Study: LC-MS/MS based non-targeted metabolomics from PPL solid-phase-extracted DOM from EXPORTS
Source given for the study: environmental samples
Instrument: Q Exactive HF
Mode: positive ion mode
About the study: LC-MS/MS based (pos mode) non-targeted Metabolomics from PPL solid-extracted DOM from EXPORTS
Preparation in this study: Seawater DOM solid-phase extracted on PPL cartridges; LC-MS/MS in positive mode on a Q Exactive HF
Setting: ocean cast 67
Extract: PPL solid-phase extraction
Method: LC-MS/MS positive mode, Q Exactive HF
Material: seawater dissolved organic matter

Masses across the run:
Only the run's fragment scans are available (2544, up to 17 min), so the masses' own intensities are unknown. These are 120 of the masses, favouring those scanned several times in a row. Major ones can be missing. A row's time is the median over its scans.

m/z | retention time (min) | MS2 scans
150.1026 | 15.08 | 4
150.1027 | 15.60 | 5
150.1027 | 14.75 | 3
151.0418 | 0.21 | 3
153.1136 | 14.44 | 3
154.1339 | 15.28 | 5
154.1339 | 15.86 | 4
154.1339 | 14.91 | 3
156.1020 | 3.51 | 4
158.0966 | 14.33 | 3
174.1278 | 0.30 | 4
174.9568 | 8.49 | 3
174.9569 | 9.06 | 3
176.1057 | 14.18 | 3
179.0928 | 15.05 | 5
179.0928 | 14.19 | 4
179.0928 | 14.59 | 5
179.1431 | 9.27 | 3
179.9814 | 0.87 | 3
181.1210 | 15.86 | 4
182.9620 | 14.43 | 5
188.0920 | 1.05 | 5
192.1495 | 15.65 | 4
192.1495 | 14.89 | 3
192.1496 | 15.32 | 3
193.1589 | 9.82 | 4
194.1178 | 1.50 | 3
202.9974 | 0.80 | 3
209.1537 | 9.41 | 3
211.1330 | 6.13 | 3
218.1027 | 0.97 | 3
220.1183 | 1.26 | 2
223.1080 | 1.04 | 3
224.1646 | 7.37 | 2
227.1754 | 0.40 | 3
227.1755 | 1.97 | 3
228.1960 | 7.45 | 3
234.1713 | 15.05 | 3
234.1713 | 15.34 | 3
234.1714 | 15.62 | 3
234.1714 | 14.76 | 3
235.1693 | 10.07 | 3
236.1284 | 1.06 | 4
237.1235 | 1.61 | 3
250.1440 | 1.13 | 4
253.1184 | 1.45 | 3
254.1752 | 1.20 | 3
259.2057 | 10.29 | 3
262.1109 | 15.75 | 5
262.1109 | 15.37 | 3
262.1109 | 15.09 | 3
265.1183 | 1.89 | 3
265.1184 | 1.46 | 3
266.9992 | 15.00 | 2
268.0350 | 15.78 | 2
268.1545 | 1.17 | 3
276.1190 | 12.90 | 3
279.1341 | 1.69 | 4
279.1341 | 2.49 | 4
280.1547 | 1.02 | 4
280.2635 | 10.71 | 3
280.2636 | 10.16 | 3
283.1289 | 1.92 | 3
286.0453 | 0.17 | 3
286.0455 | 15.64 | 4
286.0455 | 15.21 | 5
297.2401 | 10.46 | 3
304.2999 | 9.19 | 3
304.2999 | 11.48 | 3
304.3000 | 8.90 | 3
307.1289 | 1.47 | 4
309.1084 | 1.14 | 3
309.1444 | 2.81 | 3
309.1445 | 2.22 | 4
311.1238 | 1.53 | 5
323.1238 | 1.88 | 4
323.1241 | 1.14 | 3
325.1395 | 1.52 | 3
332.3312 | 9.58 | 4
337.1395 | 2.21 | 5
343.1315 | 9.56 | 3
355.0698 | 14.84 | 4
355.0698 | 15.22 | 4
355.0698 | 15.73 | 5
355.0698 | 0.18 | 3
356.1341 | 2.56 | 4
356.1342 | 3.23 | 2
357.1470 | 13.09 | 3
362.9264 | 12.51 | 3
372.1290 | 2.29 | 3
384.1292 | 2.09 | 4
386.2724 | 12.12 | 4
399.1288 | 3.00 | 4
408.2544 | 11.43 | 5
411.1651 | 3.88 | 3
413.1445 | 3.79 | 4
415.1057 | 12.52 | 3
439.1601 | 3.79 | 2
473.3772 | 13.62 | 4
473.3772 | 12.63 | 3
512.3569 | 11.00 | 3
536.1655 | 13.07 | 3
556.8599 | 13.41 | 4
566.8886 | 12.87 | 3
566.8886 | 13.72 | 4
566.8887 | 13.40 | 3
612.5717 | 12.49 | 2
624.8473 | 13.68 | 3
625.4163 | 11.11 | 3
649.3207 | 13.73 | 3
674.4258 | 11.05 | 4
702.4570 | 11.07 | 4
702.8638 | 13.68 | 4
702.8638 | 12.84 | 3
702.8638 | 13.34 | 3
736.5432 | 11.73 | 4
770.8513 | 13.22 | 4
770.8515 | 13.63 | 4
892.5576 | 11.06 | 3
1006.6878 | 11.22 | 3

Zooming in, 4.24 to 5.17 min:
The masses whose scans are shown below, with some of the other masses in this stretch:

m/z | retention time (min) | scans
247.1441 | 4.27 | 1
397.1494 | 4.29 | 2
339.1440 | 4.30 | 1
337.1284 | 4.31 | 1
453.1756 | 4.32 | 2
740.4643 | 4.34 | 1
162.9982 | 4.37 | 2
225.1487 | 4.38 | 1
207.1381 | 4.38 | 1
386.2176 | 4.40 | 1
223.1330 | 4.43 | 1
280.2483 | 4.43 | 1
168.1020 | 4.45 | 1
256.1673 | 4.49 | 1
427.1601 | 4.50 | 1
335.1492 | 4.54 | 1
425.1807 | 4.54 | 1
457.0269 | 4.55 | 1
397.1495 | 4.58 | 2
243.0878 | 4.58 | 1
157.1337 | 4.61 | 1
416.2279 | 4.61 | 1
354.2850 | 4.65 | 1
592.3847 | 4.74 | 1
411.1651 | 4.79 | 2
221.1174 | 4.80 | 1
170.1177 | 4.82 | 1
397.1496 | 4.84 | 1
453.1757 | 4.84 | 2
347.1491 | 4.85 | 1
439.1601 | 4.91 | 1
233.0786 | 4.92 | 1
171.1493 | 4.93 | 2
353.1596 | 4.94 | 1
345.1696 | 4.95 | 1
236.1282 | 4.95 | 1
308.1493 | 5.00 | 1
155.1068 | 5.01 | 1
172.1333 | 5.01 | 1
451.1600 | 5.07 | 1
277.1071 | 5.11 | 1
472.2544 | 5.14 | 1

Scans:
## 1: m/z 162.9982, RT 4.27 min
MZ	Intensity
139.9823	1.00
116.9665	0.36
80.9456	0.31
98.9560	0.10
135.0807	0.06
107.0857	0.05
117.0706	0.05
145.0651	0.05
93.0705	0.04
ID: Reads as inorganic or metal-containing ion. This scan alone may not settle the call.

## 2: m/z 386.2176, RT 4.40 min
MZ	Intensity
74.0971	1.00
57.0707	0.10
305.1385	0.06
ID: Formula candidates: C19H32NO7+, score 0.72. Assuming C19H32NO7+: assigned product ions: 305.1385 C17H21O5+, 57.0707 C4H9+.

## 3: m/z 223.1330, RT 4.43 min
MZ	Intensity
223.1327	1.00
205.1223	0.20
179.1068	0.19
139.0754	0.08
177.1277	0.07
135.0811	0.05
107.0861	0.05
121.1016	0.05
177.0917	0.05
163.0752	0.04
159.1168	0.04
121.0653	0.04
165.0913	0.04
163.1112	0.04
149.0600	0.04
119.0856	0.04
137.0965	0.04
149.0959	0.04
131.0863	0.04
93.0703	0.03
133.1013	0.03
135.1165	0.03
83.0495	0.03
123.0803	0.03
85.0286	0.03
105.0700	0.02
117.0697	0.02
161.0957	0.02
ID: Likely formula C13H18O3 ([M+H]+, ion C13H19O3+).
Annotated peaks: 83.0495 C5H7O+ | 85.0286 C4H5O2+ | 93.0703 C7H9+ | 105.0700 C8H9+ | 107.0861 C8H11+ | 117.0697 C9H9+ | 119.0856 C9H11+ | 121.0653 C8H9O+ | 121.1016 C9H13+ | 123.0803 C8H11O+ | 131.0863 C10H11+ (loss of C3H8O3) | 133.1013 C10H13+ (loss of C3H6O3) | 135.0811 C9H11O+ (loss of C4H8O2) | 135.1165 C10H15+ (loss of C3H4O3) | 137.0965 C9H13O+ (loss of C4H6O2) | 139.0754 C8H11O2+ (loss of C5H8O) | 149.0600 C9H9O2+ (loss of C4H10O) | 149.0959 C10H13O+ (loss of C3H6O2) | 159.1168 C12H15+ (loss of CH2O2 + H2O) | 161.0957 C11H13O+ (loss of C2H6O2) | 163.0752 C10H11O2+ (loss of C3H8O) | 165.0913 C10H13O2+ (loss of C3H6O) | 177.0917 C11H13O2+ (loss of C2H6O) | 177.1277 C12H17O+ (loss of CH2O2) | 179.1068 C11H15O2+ (loss of C2H4O) | 205.1223 C13H17O2+ (loss of H2O) | 223.1327 precursor

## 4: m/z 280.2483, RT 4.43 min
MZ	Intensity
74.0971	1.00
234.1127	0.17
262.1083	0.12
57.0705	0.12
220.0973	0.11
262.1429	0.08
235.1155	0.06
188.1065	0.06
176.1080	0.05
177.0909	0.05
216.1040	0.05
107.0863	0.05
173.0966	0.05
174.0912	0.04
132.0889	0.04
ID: Small ions: 74.0971 C4H12N+, 57.0705 C4H9+.

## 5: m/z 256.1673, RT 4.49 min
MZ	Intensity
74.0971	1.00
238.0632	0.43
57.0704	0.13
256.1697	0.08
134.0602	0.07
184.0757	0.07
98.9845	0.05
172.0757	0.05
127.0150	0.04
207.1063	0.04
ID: Best ion formula, uncertain: C17H22NO+.
Annotated peaks: 57.0704 C4H9+ | 74.0971 C4H12N+ | 134.0602 C8H8NO+ | 172.0757 C11H10NO+ (loss of C6H12) | 184.0757 C12H10NO+ (loss of C5H12) | 256.1697 precursor

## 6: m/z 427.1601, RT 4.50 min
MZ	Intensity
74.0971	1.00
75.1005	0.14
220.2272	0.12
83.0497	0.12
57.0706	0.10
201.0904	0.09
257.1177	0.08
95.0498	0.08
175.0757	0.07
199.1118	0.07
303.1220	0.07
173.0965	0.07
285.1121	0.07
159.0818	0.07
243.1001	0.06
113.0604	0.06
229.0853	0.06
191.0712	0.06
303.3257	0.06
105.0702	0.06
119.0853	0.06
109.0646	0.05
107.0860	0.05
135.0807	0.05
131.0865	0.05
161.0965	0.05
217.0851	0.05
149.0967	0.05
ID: The ion is C20H27O10+. Another ion of the same compound would help confirm this. Much of the strong signal is not assigned to this ion.

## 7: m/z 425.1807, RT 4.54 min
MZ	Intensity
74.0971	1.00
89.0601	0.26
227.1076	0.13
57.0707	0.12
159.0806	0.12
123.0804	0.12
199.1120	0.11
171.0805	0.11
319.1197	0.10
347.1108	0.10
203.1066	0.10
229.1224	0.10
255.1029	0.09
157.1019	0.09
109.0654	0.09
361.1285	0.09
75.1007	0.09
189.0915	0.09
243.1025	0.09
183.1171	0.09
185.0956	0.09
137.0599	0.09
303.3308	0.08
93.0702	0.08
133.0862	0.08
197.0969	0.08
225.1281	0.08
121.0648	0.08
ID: Best ion formula, uncertain: C21H29O9+.

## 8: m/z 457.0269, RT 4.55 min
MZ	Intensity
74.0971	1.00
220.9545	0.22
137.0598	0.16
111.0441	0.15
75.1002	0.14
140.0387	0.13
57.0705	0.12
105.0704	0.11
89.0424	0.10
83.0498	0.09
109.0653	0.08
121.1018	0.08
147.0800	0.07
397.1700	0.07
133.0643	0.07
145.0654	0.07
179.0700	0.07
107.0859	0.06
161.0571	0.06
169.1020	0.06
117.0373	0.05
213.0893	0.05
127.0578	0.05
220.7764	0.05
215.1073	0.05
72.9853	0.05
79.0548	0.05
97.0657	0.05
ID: Small ions: 169.1020 C13H13+, 121.1018 C9H13+, 111.0441 C6H7O2+, 109.0653 C7H9O+, 107.0859 C8H11+, 105.0704 C8H9+, 83.0498 C5H7O+, 74.0971 C4H12N+, 57.0705 C4H9+.

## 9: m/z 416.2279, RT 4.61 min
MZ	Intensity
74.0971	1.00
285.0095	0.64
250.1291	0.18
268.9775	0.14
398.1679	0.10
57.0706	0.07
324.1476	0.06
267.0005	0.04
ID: Best ion formula, uncertain: C20H34NO8+. Another ion of the same compound would help confirm this.
Annotated peaks: 57.0706 C4H9+ | 74.0971 C4H12N+ | 250.1291 C10H20NO6+

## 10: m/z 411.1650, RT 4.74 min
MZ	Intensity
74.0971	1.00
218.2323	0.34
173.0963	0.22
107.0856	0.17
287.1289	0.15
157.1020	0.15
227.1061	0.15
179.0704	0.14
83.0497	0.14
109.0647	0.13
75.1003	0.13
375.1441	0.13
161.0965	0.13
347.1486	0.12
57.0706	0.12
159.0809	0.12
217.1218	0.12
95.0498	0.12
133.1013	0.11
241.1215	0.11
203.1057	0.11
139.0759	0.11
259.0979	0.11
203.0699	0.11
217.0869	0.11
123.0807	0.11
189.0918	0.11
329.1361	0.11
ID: Likely formula C20H26O9 ([M+H]+, ion C20H27O9+).
Annotated peaks: 57.0706 C4H9+ | 83.0497 C5H7O+ | 95.0498 C6H7O+ | 107.0856 C8H11+ | 109.0647 C7H9O+ | 123.0807 C8H11O+ | 133.1013 C10H13+ | 139.0759 C8H11O2+ | 157.1020 C12H13+ | 159.0809 C11H11O+ | 161.0965 C11H13O+ | 173.0963 C12H13O+ | 179.0704 C10H11O3+ | 189.0918 C12H13O2+ | 217.0869 C13H13O3+ | 259.0979 C15H15O4+ | 287.1289 C17H19O4+ | 375.1441 C20H23O7+ (loss of 2 H2O)

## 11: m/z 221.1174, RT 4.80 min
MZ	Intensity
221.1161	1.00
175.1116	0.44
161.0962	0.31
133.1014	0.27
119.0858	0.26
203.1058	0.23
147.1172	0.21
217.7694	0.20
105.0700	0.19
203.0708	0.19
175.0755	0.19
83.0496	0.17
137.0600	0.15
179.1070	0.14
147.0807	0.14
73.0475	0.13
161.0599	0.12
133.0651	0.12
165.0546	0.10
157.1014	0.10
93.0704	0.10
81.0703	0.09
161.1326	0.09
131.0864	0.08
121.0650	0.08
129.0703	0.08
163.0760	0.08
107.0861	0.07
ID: Precursor loses CH2O2 to 175.1116, C2H6O to 175.0755, C2H4O2 to 161.0962, C2H2O3 to 147.1172. Small ions: 161.1326 C12H17+, 157.1014 C12H13+, 147.1172 C11H15+, 147.0807 C10H11O+, 133.1014 C10H13+, 131.0864 C10H11+, 129.0703 C10H9+, 121.0650 C8H9O+, 119.0858 C9H11+, 107.0861 C8H11+, 105.0700 C8H9+, 93.0704 C7H9+, 83.0496 C5H7O+, 81.0703 C6H9+.

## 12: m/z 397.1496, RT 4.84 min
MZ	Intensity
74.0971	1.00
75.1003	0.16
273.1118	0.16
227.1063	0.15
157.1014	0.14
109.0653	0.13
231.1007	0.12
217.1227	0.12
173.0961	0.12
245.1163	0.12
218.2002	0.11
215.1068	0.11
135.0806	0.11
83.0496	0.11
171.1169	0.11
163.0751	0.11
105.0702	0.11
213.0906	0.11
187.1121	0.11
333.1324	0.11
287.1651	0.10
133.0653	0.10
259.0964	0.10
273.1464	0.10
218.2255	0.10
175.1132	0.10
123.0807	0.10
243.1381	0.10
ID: Likely formula C19H24O9 ([M+H]+, ion C19H25O9+).

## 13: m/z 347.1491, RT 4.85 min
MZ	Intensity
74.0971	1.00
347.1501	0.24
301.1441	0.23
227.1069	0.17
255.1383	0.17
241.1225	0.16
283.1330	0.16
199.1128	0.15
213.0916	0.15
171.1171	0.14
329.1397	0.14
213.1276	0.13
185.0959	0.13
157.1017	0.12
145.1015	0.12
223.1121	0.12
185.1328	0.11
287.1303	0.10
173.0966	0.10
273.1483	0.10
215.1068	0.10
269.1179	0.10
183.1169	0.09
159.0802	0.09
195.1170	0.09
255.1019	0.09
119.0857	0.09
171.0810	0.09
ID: Likely formula C19H22O6 ([M+H]+, ion C19H23O6+).
Annotated peaks: 119.0857 C9H11+ | 145.1015 C11H13+ | 157.1017 C12H13+ | 159.0802 C11H11O+ | 171.0810 C12H11O+ | 171.1171 C13H15+ | 173.0966 C12H13O+ | 183.1169 C14H15+ | 185.0959 C13H13O+ | 185.1328 C14H17+ | 195.1170 C15H15+ | 199.1128 C14H15O+ | 213.0916 C14H13O2+ | 213.1276 C15H17O+ | 215.1068 C14H15O2+ | 223.1121 C16H15O+ | 227.1069 C15H15O2+ | 241.1225 C16H17O2+ | 255.1019 C16H15O3+ (loss of C3H8O3) | 255.1383 C17H19O2+ (loss of C2H4O4) | 269.1179 C17H17O3+ (loss of C2H6O3) | 283.1330 C18H19O3+ (loss of CH2O2 + H2O) | 301.1441 C18H21O4+ (loss of CH2O2) | 329.1397 C19H21O5+ (loss of H2O) | 347.1501 precursor

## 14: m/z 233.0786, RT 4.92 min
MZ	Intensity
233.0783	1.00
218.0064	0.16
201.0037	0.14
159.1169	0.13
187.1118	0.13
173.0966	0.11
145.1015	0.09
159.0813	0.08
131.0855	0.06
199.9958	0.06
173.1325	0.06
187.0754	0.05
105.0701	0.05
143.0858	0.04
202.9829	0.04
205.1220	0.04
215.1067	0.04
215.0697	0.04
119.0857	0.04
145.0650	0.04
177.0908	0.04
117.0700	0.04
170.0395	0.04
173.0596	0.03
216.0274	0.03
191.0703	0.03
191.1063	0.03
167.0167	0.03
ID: Best ion formula, uncertain: C11H14NaO4+.

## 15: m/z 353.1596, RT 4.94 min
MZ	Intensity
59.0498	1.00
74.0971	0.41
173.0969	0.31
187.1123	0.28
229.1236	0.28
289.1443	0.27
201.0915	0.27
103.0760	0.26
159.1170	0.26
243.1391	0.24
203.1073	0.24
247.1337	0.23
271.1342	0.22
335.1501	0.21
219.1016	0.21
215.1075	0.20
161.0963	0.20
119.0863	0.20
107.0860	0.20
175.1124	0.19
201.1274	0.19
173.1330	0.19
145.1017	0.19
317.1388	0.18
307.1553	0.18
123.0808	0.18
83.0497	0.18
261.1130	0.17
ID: Likely formula C18H24O7 ([M+H]+, ion C18H25O7+).
Annotated peaks: 59.0498 C3H7O+ | 83.0497 C5H7O+ | 103.0760 C5H11O2+ | 107.0860 C8H11+ | 119.0863 C9H11+ | 123.0808 C8H11O+ | 145.1017 C11H13+ | 159.1170 C12H15+ | 161.0963 C11H13O+ | 173.0969 C12H13O+ | 173.1330 C13H17+ | 175.1124 C12H15O+ | 187.1123 C13H15O+ | 201.0915 C13H13O2+ | 201.1274 C14H17O+ | 203.1073 C13H15O2+ | 215.1075 C14H15O2+ | 219.1016 C13H15O3+ | 229.1236 C15H17O2+ | 243.1391 C16H19O2+ | 247.1337 C15H19O3+ | 261.1130 C15H17O4+ (loss of C3H8O3) | 271.1342 C17H19O3+ | 289.1443 C17H21O4+ (loss of CH2O2 + H2O) | 307.1553 C17H23O5+ (loss of CH2O2) | 317.1388 C18H21O5+ (loss of 2 H2O) | 335.1501 C18H23O6+ (loss of H2O)

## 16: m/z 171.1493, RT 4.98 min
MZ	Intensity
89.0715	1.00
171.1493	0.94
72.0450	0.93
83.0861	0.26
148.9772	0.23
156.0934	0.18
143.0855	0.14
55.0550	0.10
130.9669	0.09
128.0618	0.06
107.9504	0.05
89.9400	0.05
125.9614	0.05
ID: [M+H]+ of C9H18N2O; best candidate, uncertain: 3-Cyclohexyl-1,1-dimethylurea, CN(C)C(=O)NC1CCCCC1.
Chance of each structure for C9H18N2O [M+H]+: 3-Cyclohexyl-1,1-dimethylurea, CN(C)C(=O)NC1CCCCC1: 0.55 | other: 0.45
Annotated peaks: 55.0550 C4H7+ | 72.0450 C3H6NO+ (loss of C6H13N) | 83.0861 C6H11+ (loss of C3H8N2O) | 89.0715 C3H9N2O+ (loss of C6H10) | 171.1493 precursor

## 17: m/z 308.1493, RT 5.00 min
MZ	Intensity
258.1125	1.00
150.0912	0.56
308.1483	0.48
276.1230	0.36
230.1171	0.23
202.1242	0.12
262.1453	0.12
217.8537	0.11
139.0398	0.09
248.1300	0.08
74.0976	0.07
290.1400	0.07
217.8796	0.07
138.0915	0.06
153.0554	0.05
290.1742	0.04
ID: Likely formula C16H21NO5 ([M+H]+, ion C16H22NO5+).
Annotated peaks: 74.0976 C4H12N+ | 138.0915 C8H12NO+ | 139.0398 C7H7O3+ | 150.0912 C9H12NO+ | 153.0554 C8H9O3+ | 202.1242 C13H16NO+ | 248.1300 C14H18NO3+ (loss of C2H4O2) | 258.1125 C15H16NO3+ | 262.1453 C15H20NO3+ (loss of CH2O2) | 290.1400 C16H20NO4+ (loss of H2O) | 308.1483 precursor

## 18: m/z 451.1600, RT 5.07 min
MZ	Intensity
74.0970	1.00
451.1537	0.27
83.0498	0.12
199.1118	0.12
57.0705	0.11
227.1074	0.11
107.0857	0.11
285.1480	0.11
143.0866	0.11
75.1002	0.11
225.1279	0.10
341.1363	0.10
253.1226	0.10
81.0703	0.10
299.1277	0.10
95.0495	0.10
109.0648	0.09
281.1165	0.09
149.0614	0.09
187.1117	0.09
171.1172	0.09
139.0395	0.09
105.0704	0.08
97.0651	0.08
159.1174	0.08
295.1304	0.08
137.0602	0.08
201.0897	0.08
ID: Small ions: 171.1172 C13H15+, 159.1174 C12H15+, 139.0395 C7H7O3+, 137.0602 C8H9O2+, 109.0648 C7H9O+, 107.0857 C8H11+, 105.0704 C8H9+, 97.0651 C6H9O+, 95.0495 C6H7O+, 83.0498 C5H7O+, 81.0703 C6H9+, 74.0970 C4H12N+, 57.0705 C4H9+.

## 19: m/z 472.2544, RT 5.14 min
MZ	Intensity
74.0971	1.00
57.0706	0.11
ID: Small ions: 74.0971 C4H12N+. Formula candidates: C23H38NO9+, score 0.39.

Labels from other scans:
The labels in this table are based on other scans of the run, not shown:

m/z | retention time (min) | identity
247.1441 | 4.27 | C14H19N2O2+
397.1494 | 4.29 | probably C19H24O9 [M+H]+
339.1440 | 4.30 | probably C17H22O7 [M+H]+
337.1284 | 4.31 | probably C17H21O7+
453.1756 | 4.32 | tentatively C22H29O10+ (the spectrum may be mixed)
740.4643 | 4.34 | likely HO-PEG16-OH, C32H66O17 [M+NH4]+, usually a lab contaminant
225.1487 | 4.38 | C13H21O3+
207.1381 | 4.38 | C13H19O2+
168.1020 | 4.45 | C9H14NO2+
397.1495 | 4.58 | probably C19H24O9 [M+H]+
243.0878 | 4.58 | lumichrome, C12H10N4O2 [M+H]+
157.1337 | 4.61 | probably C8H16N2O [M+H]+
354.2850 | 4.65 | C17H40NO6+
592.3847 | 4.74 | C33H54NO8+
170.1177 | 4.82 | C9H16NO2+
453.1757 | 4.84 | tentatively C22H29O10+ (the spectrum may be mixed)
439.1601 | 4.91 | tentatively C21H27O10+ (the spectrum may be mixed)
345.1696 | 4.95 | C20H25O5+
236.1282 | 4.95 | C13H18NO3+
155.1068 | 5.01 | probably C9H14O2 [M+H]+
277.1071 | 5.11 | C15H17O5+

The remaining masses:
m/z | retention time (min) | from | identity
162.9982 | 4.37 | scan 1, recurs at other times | probably an inorganic or metal-containing ion (perhaps background, or a peak's tail)
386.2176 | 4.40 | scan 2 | unknown
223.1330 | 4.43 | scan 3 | probably C13H18O3 [M+H]+
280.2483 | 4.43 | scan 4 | unknown
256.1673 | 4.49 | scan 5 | tentatively C17H22NO+
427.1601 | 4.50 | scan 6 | probably C20H27O10+ (the spectrum may be mixed)
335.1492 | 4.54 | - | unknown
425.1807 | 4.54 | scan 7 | tentatively C21H29O9+
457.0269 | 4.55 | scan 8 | unknown
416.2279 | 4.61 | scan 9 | tentatively C20H34NO8+
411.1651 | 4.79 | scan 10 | probably C20H26O9 [M+H]+
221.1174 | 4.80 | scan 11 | unknown
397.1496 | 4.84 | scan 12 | probably C19H24O9 [M+H]+
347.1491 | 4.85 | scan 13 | probably C19H22O6 [M+H]+
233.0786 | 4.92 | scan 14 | tentatively C11H14NaO4+
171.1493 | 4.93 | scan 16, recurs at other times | tentatively 3-Cyclohexyl-1,1-dimethylurea, C9H18N2O [M+H]+ (perhaps background, or a peak's tail)
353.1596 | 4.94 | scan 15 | probably C18H24O7 [M+H]+
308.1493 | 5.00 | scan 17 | probably C16H21NO5 [M+H]+
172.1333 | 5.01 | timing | probably [M+NH4]+ of the molecule that gives 155.1068 (C9H14O2)
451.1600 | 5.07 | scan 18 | unknown
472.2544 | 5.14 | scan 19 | unknown

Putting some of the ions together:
- At 5.01 min, 2 masses probably come from one molecule, C9H14O2: 155.1068 [M+H]+ and 172.1333 [M+NH4]+.